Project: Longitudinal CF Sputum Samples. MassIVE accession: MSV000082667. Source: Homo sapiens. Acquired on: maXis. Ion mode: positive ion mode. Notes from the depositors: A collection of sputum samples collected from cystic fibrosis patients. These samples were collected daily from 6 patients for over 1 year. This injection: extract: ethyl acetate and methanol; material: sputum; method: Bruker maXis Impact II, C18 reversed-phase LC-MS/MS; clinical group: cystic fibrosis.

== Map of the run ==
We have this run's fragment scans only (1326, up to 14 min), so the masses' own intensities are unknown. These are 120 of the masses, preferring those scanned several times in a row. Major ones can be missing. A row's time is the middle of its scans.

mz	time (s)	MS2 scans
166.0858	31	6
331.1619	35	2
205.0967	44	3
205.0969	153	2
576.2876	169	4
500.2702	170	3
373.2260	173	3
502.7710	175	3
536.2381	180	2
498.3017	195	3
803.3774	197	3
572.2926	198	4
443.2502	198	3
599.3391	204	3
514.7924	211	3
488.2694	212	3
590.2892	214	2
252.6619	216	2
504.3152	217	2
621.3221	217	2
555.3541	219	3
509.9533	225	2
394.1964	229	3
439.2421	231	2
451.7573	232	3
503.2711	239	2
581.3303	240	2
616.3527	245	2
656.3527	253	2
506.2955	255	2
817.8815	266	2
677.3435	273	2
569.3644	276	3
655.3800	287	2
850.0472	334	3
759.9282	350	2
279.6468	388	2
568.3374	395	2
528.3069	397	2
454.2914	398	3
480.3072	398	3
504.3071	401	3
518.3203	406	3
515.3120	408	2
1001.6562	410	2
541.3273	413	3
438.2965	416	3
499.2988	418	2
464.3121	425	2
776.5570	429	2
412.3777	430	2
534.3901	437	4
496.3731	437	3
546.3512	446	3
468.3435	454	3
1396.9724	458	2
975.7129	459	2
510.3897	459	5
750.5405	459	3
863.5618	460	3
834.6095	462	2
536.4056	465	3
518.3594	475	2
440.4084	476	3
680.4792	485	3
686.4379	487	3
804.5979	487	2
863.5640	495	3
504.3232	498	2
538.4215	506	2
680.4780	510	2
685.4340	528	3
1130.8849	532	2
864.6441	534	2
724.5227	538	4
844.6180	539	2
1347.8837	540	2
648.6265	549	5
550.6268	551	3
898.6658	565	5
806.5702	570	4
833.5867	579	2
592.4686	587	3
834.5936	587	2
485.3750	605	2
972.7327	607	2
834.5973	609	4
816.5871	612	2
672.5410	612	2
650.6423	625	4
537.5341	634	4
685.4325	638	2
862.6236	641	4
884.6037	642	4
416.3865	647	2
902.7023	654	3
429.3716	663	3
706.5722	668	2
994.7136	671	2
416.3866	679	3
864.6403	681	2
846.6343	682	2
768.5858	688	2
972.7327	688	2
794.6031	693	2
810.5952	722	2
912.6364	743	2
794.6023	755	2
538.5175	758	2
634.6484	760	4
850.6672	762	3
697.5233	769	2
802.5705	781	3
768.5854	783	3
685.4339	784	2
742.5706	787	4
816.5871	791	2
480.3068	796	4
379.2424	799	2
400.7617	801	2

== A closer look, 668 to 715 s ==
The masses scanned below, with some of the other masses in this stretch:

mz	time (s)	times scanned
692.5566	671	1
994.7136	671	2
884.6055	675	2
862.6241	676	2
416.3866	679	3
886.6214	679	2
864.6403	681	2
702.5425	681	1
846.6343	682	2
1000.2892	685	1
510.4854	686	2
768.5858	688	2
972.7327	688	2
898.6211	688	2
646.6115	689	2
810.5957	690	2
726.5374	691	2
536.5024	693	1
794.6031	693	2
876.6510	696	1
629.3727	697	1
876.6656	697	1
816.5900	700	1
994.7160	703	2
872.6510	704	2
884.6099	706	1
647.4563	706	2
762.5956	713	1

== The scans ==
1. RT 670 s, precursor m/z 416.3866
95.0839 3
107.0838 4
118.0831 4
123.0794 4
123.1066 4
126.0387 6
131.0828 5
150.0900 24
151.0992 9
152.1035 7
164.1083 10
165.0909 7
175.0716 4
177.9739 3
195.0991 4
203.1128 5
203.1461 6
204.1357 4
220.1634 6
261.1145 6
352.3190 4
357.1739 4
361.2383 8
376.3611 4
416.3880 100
Best ion formula, uncertain: C28H50NO+. This scan alone may not settle the call.

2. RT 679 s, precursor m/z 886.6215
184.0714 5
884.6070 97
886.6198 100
Composition C46H89NNaO13+; not identified further. This ion alone may not settle the call.

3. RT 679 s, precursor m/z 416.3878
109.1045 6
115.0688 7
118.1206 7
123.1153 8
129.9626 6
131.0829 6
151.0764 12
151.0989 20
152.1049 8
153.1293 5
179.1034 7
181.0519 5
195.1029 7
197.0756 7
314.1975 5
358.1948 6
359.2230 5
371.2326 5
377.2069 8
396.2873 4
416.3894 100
Best ion formula, uncertain: C28H50NO+. This scan alone may not settle the call.

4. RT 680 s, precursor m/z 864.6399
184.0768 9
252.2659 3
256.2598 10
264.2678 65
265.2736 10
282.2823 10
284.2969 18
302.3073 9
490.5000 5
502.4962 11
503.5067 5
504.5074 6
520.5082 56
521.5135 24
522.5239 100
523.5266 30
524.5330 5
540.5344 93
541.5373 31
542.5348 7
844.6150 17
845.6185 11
Ion C46H90NO13+, likely [M+H]+ of C46H89NO13; structure open. Class: Sphingolipids.
Fragment ions: m/z 845.6185 C46H87NO12+•; m/z 540.5344 C34H70NO3+; m/z 522.5239 C34H68NO2+; m/z 520.5082 C34H66NO2+; m/z 502.4962 C34H64NO+; m/z 264.2678 C18H34N+

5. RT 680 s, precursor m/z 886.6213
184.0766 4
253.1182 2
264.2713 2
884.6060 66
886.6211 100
Appears at about the same time as scan 4, and the two masses fit one molecule, C46H89NO13, as [M+H]+ there and [M+Na]+ here. So this ion is probably C46H89NNaO13+.

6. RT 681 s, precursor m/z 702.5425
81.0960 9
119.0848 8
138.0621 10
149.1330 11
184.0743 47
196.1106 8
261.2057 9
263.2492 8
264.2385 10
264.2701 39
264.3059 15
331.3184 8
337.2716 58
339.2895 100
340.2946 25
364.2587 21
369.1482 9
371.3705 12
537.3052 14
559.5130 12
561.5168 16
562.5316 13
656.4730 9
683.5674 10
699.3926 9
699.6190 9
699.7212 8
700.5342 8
Best ion formula, uncertain: C39H77NO7P+. Class: Glycerophospholipids.
Fragment ions: m/z 562.5316 C33H73NO3P+; m/z 364.2587 C18H39NO4P+; m/z 339.2895 C21H39O3+; m/z 337.2716 C21H37O3+; m/z 331.3184 C20H43O3+; m/z 261.2057 C14H29O4+; m/z 196.1106 C14H14N+; m/z 149.1330 C11H17+; m/z 119.0848 C9H11+

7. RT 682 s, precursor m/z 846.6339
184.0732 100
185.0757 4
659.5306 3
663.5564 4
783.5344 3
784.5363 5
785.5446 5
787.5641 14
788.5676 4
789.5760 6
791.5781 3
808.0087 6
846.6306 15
A weak lead: PC O-42:7, C50H88NO7P, [M+H]+. This scan alone may not settle the call.
Fragment ions: m/z 846.6306 C50H89NO7P+ precursor; m/z 789.5760 C47H82O7P+ loss of C3H7N; m/z 787.5641 C47H80O7P+ loss of C3H9N; m/z 184.0732 C5H15NO4P+

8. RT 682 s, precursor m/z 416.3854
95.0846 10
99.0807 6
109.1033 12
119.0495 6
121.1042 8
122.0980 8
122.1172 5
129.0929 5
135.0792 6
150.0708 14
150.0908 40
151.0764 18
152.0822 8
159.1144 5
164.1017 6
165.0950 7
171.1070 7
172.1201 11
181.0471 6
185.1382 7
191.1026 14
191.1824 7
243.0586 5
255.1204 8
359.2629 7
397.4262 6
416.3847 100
By mass alone: 150.0908 C9H12NO+, 99.0807 C6H11O+, 95.0846 C7H11+. Formula: undetermined. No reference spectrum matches.

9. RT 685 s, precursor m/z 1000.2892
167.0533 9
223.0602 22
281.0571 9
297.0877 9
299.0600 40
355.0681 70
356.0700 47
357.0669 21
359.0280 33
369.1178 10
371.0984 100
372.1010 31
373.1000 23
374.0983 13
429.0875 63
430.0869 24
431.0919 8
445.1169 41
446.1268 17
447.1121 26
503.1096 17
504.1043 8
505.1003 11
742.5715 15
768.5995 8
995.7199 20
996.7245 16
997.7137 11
Reads as siloxane background ion.

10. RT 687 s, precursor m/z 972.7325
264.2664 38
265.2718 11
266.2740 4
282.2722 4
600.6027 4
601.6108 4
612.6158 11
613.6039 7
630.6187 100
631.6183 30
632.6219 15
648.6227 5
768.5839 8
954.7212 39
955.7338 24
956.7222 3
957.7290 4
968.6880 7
Ion C54H102NO13+, likely [M+H]+ of C54H101NO13; structure open. Class: Sphingolipids. This scan alone may not settle the call.
Fragment ions: m/z 954.7212 C54H100NO12+ loss of H2O; m/z 768.5839 C40H82NO12+; m/z 630.6187 C42H80NO2+

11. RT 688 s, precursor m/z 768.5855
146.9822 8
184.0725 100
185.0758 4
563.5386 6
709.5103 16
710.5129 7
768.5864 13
Best ion formula, uncertain: C44H83NO7P+. This scan alone may not settle the call.
Fragment ions: m/z 768.5864 C44H83NO7P+ precursor; m/z 563.5386 C37H71O3+; m/z 184.0725 C5H15NO4P+

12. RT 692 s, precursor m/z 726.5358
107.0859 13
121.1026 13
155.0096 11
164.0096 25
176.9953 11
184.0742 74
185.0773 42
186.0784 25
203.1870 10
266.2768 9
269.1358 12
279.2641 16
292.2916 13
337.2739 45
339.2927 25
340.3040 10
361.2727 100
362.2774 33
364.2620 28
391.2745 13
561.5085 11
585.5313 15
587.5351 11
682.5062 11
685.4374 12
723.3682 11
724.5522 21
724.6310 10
By mass alone: 107.0859 C8H11+. Formula: undetermined. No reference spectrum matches.

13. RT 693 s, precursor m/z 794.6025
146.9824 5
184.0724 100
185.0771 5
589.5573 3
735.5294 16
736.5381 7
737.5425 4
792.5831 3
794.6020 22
Ion C46H85NO7P+, likely [M+H]+ of C46H84NO7P; structure open. Class: Glycerophospholipids. This scan alone may not settle the call.
Fragment ions: m/z 794.6020 C46H85NO7P+ precursor; m/z 735.5294 C43H76O7P+ loss of C3H9N; m/z 184.0724 C5H15NO4P+

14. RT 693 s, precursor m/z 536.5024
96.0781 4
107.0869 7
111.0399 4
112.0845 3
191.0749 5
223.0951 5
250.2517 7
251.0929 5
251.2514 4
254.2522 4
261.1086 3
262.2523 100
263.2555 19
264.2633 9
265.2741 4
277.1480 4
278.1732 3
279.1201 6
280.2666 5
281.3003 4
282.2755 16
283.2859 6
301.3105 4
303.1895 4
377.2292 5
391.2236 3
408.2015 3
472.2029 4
A weak lead: Cer 34:2;O2, C34H65NO3, [M+H]+.
Fragment ions: m/z 301.3105 C19H41O2+; m/z 262.2523 C18H32N+; m/z 250.2517 C17H32N+

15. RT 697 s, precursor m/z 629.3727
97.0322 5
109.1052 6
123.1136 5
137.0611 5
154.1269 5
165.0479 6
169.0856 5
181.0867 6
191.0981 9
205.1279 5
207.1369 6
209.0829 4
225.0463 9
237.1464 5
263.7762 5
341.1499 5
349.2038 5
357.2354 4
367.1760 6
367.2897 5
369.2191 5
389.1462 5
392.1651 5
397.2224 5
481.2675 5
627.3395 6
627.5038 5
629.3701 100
Best ion formula, uncertain: C38H55NaO4P+. This ion alone may not settle the call.

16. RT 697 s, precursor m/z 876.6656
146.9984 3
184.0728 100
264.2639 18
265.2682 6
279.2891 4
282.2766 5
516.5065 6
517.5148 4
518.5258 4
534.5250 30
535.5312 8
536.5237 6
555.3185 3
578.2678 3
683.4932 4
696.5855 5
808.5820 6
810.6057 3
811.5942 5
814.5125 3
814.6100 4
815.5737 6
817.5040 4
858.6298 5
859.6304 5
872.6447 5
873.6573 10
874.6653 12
A weak lead: PS 42:0, C48H94NO10P, [M+H]+.
Fragment ions: m/z 534.5250 C35H68NO2+; m/z 184.0728 C5H15NO4P+

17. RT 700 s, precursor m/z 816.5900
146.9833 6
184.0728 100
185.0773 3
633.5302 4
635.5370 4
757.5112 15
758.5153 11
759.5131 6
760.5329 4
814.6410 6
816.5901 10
Best ion formula, uncertain: C46H84NNaO7P+. Class: Glycerophospholipids.
Fragment ions: m/z 816.5901 C46H84NNaO7P+ precursor; m/z 757.5112 C43H75NaO7P+ loss of C3H9N; m/z 146.9833 C4H4O4P+

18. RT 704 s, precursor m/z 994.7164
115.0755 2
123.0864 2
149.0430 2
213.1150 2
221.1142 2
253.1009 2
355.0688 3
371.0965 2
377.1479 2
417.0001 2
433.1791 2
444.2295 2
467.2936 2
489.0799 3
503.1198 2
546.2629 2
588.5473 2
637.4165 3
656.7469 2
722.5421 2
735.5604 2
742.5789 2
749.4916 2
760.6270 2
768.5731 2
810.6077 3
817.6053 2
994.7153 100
Best ion formula, uncertain: C54H101NNaO13+. Class: Sphingolipids. This ion alone may not settle the call.
Fragment ions: m/z 994.7153 C54H101NNaO13+ precursor; m/z 817.6053 C46H84NNaO9+•; m/z 760.6270 C43H86NO9+; m/z 749.4916 C38H71NO13+•; m/z 735.5604 C40H79O11+; m/z 722.5421 C38H76NO11+; m/z 637.4165 C32H61O12+; m/z 588.5473 C40H71NNa+; m/z 467.2936 C33H39O2+; m/z 371.0965 C16H19O10+; m/z 253.1009 C20H13+; m/z 221.1142 C11H18NaO3+; m/z 213.1150 C14H15NO+•; m/z 115.0755 C6H11O2+

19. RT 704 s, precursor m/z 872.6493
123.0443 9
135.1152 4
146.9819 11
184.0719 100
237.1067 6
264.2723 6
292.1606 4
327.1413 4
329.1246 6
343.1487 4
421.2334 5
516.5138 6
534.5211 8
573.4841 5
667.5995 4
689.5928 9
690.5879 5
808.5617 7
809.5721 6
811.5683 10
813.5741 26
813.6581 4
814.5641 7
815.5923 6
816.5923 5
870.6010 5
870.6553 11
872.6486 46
Best ion formula, uncertain: C52H91NO7P+.
Fragment ions: m/z 872.6486 C52H91NO7P+ precursor; m/z 815.5923 C49H84O7P+ loss of C3H7N; m/z 813.5741 C49H82O7P+ loss of C3H9N; m/z 667.5995 C45H79O3+; m/z 573.4841 C37H65O4+; m/z 534.5211 C35H68NO2+; m/z 516.5138 C35H66NO+; m/z 421.2334 C20H38O7P+; m/z 184.0719 C5H15NO4P+; m/z 123.0443 C7H7O2+

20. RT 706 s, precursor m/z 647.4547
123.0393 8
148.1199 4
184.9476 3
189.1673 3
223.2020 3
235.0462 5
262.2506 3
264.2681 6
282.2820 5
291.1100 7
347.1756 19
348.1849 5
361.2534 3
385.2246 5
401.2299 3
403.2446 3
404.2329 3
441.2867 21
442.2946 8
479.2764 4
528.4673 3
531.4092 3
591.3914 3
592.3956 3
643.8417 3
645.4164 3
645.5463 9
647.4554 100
Composition C42H64O3P+; not identified further. This scan alone may not settle the call.

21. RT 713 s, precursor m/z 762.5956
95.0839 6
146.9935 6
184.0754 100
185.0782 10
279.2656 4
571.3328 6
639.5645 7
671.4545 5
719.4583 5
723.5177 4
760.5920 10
Probably PC 34:0, C42H84NO8P, as [M+H]+.
Fragment ions: m/z 184.0754 C12H10NO+

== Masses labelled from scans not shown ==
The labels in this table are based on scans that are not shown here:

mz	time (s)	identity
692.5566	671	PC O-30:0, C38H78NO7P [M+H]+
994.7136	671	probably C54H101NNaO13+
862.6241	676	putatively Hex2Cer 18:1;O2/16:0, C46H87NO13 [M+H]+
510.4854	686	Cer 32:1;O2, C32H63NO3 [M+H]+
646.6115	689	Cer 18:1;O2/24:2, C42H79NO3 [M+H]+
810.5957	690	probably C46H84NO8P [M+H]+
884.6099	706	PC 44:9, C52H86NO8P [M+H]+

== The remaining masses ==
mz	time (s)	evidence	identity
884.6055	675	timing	probably [M+Na]+ of the molecule that gives 862.6241 (putatively Hex2Cer 18:1;O2/16:0)
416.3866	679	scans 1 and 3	tentatively C28H50NO+
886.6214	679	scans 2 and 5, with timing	probably [M+Na]+ of the molecule that gives 864.6403 (C46H89NO13)
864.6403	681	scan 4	probably C46H89NO13 [M+H]+
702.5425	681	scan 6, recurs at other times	tentatively C39H77NO7P+ (perhaps background, or a peak's tail)
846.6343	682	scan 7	tentatively PC O-42:7, C50H88NO7P [M+H]+
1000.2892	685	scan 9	probably a siloxane background ion
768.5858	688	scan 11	tentatively C44H83NO7P+
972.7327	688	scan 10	probably C54H101NO13 [M+H]+
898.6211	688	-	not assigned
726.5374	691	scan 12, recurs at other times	not assigned (perhaps background, or a peak's tail)
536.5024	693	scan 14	tentatively Cer 34:2;O2, C34H65NO3 [M+H]+
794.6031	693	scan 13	probably C46H84NO7P [M+H]+
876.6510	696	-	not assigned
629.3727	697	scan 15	tentatively C38H55NaO4P+
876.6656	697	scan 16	tentatively PS 42:0, C48H94NO10P [M+H]+
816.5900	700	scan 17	tentatively C46H84NNaO7P+
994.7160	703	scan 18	tentatively C54H101NNaO13+
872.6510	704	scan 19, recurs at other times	tentatively C52H91NO7P+ (perhaps background, or a peak's tail)
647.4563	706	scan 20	probably C42H64O3P+
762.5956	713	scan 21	likely PC 34:0, C42H84NO8P [M+H]+

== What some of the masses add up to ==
- At 676 s, 2 masses probably come from one molecule, putatively Hex2Cer 18:1;O2/16:0 (C46H87NO13): 862.6241 [M+H]+ and 884.6055 [M+Na]+.
- At 681 s, 2 masses probably come from one molecule, C46H89NO13: 864.6403 [M+H]+ and 886.6214 [M+Na]+.